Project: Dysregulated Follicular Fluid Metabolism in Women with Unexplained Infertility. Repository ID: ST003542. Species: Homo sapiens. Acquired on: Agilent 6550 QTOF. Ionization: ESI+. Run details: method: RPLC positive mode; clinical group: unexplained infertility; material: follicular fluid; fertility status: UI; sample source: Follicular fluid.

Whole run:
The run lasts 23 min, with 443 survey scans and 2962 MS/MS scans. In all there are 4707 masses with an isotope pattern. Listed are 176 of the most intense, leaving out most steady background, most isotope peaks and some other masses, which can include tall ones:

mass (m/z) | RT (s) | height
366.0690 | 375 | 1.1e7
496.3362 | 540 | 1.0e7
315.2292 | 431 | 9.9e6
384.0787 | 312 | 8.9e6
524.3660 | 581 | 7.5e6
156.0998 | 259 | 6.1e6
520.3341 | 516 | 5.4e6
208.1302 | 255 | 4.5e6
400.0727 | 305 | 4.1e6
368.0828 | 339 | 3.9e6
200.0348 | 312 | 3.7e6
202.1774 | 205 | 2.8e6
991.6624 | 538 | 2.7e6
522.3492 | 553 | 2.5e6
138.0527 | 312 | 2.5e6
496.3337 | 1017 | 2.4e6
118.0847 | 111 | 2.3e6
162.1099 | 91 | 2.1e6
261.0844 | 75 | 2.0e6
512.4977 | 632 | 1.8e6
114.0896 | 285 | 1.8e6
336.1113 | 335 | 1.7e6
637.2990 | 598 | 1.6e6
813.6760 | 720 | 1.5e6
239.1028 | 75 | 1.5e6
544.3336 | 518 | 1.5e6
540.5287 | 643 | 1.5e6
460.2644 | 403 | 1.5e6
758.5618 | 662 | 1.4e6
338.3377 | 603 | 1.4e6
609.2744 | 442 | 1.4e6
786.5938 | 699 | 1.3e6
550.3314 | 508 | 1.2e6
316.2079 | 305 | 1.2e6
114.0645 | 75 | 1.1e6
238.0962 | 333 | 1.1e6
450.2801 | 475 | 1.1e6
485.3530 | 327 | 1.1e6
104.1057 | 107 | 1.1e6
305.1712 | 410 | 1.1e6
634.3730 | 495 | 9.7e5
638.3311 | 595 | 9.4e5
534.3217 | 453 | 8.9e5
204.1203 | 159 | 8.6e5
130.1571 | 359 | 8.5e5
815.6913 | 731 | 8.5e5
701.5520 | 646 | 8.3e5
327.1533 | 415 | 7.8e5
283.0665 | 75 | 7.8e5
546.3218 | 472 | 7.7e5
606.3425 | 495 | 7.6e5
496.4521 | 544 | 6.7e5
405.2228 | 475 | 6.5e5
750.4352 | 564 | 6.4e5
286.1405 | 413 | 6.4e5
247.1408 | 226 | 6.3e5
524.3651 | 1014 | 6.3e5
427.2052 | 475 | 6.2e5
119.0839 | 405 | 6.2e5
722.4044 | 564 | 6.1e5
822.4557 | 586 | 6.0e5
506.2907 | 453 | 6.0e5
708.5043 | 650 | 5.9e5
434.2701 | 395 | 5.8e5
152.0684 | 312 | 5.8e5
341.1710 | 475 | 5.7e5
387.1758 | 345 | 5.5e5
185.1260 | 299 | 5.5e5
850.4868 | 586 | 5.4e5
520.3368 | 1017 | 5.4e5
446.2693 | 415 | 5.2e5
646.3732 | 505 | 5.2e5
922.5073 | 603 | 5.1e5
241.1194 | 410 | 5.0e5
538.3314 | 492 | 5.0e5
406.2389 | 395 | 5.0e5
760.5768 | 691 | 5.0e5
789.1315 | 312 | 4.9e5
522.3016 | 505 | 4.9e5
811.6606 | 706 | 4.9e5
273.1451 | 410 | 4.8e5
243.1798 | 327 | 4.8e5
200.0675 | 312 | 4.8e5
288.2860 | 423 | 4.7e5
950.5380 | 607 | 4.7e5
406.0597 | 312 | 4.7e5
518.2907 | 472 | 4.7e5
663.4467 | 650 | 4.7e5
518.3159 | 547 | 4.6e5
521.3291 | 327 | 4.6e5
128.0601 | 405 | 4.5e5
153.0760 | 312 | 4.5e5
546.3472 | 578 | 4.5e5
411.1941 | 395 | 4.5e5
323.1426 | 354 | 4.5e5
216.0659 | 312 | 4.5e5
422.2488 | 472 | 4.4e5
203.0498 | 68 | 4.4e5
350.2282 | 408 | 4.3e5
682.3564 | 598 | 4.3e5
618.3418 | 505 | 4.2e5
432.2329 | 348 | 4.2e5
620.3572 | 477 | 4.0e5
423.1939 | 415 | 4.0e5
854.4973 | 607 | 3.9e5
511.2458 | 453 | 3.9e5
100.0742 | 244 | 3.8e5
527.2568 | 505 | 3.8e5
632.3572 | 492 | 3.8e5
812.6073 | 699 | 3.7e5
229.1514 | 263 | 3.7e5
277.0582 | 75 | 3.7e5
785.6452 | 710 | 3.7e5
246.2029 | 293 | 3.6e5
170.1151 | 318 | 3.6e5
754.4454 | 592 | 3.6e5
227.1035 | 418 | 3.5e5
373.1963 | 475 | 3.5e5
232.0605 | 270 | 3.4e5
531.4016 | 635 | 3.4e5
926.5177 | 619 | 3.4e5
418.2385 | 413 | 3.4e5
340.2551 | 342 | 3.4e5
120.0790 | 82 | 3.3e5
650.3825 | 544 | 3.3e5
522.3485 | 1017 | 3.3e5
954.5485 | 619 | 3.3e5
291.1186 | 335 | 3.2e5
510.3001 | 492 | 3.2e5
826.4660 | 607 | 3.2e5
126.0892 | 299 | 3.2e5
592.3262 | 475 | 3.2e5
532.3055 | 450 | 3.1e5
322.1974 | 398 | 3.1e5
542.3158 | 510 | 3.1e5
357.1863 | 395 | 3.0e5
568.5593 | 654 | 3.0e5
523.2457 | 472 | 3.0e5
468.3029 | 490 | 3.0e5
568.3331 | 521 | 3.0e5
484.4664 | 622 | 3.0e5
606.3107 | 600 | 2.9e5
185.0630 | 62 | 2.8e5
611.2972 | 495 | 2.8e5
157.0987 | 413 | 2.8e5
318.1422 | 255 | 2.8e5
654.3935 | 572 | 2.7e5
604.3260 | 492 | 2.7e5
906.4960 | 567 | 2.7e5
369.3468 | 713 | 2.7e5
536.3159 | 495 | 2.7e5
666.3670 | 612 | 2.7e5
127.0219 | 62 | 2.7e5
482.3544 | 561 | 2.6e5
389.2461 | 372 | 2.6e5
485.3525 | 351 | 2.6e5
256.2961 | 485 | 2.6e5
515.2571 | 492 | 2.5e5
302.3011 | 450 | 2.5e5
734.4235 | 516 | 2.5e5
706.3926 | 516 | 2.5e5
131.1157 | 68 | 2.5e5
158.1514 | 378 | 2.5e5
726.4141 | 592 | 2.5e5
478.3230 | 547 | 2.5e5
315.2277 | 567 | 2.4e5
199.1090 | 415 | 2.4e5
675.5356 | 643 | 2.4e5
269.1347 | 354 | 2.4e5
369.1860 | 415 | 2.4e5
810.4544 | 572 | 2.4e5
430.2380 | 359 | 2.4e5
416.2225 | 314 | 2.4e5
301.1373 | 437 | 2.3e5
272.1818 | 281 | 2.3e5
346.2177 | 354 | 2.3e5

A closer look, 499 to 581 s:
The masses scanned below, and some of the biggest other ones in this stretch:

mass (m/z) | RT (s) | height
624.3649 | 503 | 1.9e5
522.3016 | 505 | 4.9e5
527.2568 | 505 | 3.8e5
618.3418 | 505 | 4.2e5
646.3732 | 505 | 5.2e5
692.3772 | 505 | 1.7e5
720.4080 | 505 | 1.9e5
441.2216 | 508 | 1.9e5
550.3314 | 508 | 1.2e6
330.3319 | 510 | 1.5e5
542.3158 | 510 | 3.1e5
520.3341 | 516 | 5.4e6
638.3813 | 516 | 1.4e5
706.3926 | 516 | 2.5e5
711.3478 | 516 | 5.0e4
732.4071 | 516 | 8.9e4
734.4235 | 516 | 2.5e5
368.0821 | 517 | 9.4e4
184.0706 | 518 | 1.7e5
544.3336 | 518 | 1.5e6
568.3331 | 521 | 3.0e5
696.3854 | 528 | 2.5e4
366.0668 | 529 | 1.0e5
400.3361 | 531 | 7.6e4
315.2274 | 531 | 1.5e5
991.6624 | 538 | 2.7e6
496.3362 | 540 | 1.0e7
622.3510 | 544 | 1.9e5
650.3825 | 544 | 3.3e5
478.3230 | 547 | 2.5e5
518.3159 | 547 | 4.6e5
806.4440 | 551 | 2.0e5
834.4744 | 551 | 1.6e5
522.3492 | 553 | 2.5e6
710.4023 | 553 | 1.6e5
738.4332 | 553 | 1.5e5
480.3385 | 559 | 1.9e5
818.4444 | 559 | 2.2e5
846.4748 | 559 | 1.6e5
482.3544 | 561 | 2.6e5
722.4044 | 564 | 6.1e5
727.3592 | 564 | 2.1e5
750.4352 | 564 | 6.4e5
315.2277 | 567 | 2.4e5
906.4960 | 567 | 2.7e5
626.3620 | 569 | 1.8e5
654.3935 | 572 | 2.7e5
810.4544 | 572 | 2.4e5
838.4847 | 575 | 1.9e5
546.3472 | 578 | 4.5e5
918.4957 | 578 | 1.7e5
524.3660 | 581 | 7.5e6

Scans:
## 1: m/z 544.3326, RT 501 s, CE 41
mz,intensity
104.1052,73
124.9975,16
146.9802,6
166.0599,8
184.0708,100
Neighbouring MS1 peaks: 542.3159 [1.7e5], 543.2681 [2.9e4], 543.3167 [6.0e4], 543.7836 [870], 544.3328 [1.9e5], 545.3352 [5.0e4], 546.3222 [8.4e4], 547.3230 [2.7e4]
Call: Likely the lipid LPC 20:4 (C28H50NO7P, [M+H]+). Estimated probability 0.77.
Peak assignments:
- 184.0708 C5H15NO4P+
- 104.1052 C5H14NO+

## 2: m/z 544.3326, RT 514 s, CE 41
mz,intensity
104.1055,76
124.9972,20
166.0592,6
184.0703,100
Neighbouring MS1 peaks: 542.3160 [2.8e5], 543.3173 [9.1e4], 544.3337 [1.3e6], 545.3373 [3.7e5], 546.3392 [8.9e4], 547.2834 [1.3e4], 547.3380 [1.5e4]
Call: Tentative composition C28H51NO7P+. This scan alone may not settle the call.

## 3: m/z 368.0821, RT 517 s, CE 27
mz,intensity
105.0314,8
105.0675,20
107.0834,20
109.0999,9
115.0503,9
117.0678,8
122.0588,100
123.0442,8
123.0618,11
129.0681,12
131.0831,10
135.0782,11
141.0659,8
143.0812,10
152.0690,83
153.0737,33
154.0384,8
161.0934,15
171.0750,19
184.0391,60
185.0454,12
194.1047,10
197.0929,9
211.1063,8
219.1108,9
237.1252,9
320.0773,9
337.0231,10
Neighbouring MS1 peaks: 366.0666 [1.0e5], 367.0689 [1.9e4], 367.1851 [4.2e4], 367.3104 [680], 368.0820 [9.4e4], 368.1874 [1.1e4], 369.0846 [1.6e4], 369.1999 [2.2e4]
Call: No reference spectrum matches. No confident formula. Small ions: 171.0750 C7H11N2O3+, 129.0681 C10H9+, 109.0999 C8H13+.

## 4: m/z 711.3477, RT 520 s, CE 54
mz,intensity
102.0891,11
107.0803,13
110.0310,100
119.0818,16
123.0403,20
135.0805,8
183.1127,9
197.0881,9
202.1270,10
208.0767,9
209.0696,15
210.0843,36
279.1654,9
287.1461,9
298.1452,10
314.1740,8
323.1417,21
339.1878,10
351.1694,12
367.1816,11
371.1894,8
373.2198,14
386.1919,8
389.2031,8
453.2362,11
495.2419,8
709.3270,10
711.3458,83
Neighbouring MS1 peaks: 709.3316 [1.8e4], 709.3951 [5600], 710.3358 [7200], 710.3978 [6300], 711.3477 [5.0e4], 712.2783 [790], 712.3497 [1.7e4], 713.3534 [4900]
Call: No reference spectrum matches. No confident formula. Small ions: 107.0803 C3H11N2O2+.

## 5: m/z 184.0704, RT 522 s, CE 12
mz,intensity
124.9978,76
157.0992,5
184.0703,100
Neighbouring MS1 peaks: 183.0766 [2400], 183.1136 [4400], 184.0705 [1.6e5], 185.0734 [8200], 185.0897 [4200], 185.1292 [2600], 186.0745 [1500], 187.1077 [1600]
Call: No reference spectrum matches. Tentative formulas, best first: C7H10N3O3+, score 0.46. Neutral losses: C3H9N to 124.9978.

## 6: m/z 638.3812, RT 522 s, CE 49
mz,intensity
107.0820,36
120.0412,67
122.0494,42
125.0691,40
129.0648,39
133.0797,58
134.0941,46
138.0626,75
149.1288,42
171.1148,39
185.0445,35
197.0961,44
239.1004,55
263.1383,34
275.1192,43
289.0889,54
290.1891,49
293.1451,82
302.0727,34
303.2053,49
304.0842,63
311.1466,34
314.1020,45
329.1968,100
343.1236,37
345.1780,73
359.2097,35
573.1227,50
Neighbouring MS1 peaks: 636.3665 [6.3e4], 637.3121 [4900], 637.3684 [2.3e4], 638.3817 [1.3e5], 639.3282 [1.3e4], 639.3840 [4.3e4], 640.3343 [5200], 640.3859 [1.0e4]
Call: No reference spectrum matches. No confident formula. Small ions: 171.1148 C13H15+, 129.0648 C5H9N2O2+.

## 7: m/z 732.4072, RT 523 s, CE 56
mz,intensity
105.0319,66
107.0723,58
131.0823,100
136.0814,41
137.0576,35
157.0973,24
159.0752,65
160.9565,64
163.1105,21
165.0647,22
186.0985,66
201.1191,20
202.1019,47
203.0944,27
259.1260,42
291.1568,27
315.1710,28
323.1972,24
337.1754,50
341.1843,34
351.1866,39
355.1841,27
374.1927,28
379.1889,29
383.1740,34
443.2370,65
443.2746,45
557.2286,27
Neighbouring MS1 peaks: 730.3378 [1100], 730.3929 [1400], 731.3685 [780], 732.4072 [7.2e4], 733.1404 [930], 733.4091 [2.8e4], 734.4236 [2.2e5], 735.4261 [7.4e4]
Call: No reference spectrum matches. No confident formula. Small ions: 159.0752 C6H11N2O3+.

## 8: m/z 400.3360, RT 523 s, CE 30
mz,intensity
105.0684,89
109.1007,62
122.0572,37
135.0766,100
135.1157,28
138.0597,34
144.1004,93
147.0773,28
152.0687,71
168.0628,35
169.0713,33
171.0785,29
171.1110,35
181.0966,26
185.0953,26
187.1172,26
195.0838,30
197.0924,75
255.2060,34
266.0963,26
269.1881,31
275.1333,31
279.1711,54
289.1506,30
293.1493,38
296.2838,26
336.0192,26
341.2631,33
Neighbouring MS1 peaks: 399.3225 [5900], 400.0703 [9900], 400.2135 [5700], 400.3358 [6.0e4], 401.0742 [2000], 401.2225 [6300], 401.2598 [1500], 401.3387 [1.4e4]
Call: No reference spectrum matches. No confident formula. Neutral losses: C3H9N to 341.2631. Small ions: 135.1157 C10H15+, 109.1007 C8H13+, 105.0684 C8H9+.

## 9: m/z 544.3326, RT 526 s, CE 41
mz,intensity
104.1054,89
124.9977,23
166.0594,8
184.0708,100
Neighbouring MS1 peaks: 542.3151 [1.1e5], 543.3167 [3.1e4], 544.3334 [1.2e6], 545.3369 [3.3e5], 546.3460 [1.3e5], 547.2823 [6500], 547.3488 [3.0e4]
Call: Likely the lipid LPC 20:4 (C28H50NO7P, [M+H]+). Estimated probability 0.89.
Peak assignments:
- 184.0708 C5H15NO4P+
- 104.1054 C5H14NO+

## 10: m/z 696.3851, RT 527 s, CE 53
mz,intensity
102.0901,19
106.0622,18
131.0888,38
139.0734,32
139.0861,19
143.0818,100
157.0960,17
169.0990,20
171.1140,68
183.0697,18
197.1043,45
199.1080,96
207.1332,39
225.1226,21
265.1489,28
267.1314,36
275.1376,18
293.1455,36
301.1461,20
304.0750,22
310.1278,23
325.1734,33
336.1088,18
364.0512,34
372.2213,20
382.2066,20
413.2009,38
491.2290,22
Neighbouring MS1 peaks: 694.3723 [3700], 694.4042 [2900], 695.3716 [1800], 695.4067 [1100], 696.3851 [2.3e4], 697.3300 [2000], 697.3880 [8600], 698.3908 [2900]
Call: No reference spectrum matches. No confident formula. Small ions: 169.0990 C13H13+, 157.0960 C7H13N2O2+, 139.0861 C7H11N2O+.

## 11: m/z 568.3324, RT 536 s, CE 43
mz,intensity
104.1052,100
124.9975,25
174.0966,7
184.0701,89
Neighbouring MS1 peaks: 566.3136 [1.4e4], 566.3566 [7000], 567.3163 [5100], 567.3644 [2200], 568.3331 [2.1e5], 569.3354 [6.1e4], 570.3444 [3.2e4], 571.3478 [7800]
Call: Tentatively the lipid LPC 20:3 (C28H52NO7P, [M+Na]+). Another ion of the same compound would help confirm this. Estimated probability 0.64.
Peak assignments:
- 104.1052 C5H14NO+

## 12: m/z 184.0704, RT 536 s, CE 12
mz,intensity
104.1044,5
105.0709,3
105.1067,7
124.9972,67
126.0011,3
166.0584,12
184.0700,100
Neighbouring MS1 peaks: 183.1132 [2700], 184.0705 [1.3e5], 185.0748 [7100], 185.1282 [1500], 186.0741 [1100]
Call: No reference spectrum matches. Tentative formulas, best first: C7H10N3O3+, score 0.84. Top candidate: [M+H]+ of C7H9N3O3. Neutral losses: C3H9N to 124.9972.

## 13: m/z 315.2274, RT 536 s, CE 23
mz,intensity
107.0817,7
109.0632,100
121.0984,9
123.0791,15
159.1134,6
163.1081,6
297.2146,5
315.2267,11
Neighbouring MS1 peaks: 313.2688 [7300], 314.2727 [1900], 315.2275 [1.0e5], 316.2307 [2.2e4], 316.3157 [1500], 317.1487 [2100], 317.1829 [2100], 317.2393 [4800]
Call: Tentatively progesterone, CC(=O)C1CCC2C3CCC4=CC(=O)CCC4(C)C3CCC12C or a related isomer (C21H30O2, [M+H]+). This scan alone may not settle the call. Estimated probability 0.67.
Peak assignments:
- 315.2267 C21H31O2+ precursor
- 123.0791 C8H11O+
- 109.0632 C7H9O+
Candidates for C21H30O2 [M+H]+, with the chance of each:
- progesterone, CC(=O)C1CCC2C3CCC4=CC(=O)CCC4(C)C3CCC12C 0.47
- CC(=O)C1CCC2C1CCC1(C)C2CCC2=CC(=O)CCC21C 0.14
- C=C1CCC(O)CC1=CC=C1CCCC2(C)C(C(C)=O)CCC12 0.09
- CC(C)C12CCC3C(CCC4=CC(=O)CCC43C)C1CCC2=O 0.05
- CC(=O)C1CCC2C3CCC4=CCC(=O)CC4(C)C3CCC12C 0.03
- something else 0.22

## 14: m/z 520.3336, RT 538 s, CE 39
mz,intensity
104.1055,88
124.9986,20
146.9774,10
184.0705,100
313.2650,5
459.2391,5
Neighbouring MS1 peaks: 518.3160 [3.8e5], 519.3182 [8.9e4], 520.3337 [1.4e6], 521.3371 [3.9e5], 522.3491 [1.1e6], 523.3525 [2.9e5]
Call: C26H51NO7P+; most likely C26H50NO7P as [M+H]+. No structure assigned. Estimated probability 0.86.
Peak assignments:
- 124.9986 C2H6O4P+
- 104.1055 C5H14NO+

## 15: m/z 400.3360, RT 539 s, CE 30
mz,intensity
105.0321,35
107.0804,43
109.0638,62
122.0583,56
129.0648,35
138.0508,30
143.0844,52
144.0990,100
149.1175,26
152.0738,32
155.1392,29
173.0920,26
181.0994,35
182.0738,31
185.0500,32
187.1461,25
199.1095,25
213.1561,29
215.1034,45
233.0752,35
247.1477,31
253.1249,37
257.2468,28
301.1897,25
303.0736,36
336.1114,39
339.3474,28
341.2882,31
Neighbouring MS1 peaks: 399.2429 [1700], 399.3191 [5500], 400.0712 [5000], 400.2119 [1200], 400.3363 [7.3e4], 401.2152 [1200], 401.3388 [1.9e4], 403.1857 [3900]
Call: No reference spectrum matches. No confident formula. Small ions: 143.0844 C11H11+, 129.0648 C5H9N2O2+, 107.0804 C3H11N2O2+.

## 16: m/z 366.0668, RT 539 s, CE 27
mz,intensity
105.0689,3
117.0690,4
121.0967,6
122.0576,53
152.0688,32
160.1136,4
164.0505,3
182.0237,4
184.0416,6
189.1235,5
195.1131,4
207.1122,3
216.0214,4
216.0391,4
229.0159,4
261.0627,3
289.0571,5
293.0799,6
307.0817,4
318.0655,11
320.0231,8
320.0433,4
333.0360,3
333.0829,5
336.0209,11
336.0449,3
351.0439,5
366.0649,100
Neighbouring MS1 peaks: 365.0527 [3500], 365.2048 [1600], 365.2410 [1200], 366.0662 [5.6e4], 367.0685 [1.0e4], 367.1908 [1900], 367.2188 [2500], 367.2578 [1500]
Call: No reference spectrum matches. No confident formula. Small ions: 117.0690 C9H9+, 105.0689 C8H9+.

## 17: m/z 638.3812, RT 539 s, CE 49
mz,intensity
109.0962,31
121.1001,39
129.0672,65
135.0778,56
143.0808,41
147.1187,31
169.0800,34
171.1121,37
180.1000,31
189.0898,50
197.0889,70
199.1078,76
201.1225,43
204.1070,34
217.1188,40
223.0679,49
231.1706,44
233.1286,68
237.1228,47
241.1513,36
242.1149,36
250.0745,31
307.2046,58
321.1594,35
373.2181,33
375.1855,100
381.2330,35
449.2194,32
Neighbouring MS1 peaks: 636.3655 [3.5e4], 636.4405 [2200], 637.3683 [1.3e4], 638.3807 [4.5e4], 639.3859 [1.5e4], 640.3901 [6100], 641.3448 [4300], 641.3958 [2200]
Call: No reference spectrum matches. No confident formula. Small ions: 121.1001 C9H13+.

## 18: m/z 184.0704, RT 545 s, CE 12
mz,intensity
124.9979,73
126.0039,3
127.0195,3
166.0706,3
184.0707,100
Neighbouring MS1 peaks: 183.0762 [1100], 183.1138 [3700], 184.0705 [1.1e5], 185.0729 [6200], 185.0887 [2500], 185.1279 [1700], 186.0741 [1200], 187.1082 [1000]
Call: Tentative composition C7H10N3O3+. This scan alone may not settle the call. Estimated probability 0.82.
Peak assignments:
- 184.0707 C7H10N3O3+ precursor
- 124.9979 C4HN2O3+ (C3H9N lost)

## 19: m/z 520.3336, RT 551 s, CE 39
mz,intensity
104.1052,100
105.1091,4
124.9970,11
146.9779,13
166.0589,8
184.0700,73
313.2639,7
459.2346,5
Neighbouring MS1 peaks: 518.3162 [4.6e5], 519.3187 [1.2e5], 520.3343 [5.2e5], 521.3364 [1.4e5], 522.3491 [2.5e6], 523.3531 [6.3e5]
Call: Tentatively the lipid LPC 18:2 (C26H50NO7P, [M+H]+). Another ion of the same compound would help confirm this. Estimated probability 0.66.
Peak assignments:
- 104.1052 C5H14NO+

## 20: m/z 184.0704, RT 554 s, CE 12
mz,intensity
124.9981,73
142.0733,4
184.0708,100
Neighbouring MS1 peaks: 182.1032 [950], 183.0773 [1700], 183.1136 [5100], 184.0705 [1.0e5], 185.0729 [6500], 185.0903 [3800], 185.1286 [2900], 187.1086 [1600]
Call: Tentative composition C7H10N3O3+. This scan alone may not settle the call.

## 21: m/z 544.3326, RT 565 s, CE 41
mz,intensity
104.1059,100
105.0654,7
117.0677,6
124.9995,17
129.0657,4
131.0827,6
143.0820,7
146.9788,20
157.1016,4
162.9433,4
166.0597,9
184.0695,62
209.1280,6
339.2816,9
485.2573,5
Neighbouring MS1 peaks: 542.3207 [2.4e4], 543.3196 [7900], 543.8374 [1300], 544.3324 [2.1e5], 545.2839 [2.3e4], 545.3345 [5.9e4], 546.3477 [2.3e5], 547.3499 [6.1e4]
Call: Likely the lipid LPC 18:1 (C26H52NO7P, [M+Na]+). Another ion of the same compound would help confirm this. Estimated probability 0.85.
Peak assignments:
- 485.2573 C23H43NaO7P+ (C3H9N lost)
- 104.1059 C5H14NO+

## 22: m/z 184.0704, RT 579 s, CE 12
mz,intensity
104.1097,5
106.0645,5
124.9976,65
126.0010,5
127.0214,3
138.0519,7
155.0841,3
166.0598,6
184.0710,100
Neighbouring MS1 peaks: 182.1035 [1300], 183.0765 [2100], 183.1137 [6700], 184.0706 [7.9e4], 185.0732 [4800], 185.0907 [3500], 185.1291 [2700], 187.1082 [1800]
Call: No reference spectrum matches. Tentative formulas, best first: C7H10N3O3+, score 0.80. Top candidate: [M+H]+ of C7H9N3O3. If C7H10N3O3+: assigned ions: 166.0598 C7H8N3O2+, 124.9976 C4HN2O3+. Neutral losses: C3H9N to 124.9976.

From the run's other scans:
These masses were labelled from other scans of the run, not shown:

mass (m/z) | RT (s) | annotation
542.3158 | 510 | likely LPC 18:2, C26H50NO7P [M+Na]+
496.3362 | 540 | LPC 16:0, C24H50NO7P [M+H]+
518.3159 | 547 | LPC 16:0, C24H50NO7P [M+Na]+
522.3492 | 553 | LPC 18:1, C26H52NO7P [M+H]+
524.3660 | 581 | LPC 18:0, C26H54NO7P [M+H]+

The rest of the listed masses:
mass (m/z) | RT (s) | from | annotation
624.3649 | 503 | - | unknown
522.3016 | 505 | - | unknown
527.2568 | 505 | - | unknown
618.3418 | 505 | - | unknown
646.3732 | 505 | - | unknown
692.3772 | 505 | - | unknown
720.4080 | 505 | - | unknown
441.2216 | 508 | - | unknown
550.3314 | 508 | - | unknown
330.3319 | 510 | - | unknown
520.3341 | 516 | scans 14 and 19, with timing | probably [M+H]+ of the molecule that gives 542.3158 (likely LPC 18:2)
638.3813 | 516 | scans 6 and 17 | unknown
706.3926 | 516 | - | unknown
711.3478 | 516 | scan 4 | unknown
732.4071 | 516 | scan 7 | unknown
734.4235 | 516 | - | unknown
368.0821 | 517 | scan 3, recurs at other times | unknown (perhaps background, or a peak's tail)
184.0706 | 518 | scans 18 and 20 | tentatively C7H10N3O3+
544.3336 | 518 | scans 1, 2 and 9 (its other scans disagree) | likely LPC 20:4, C28H50NO7P [M+H]+
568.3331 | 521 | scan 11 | tentatively LPC 20:3, C28H52NO7P [M+Na]+
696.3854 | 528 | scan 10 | unknown
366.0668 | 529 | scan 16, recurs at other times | unknown (perhaps background, or a peak's tail)
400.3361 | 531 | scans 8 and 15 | unknown
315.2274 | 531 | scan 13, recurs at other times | tentatively progesterone or an isomer, C21H30O2 [M+H]+ (perhaps background, or a peak's tail)
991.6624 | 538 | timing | probably [2M+H]+ of the molecule that gives 496.3362 (LPC 16:0)
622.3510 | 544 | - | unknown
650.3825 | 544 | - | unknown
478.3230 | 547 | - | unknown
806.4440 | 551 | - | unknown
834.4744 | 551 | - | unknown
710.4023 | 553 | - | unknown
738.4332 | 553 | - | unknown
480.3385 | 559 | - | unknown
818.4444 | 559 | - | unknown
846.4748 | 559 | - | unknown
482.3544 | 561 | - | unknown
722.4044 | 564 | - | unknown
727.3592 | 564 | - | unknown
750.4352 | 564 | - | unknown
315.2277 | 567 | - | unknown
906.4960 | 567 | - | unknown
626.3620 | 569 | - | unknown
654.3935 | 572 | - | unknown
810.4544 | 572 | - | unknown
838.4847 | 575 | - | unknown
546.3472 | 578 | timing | probably [M+Na]+ of the molecule that gives 524.3660 (LPC 18:0)
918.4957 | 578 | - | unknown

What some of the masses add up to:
- At 510 s, 2 masses probably come from one molecule, likely LPC 18:2 (C26H50NO7P): 542.3158 [M+Na]+ and 520.3341 [M+H]+.
- At 540 s, 2 masses probably come from one molecule, LPC 16:0 (C24H50NO7P): 496.3362 [M+H]+ and 991.6624 [2M+H]+.
- At 581 s, 2 masses probably come from one molecule, LPC 18:0 (C26H54NO7P): 524.3660 [M+H]+ and 546.3472 [M+Na]+.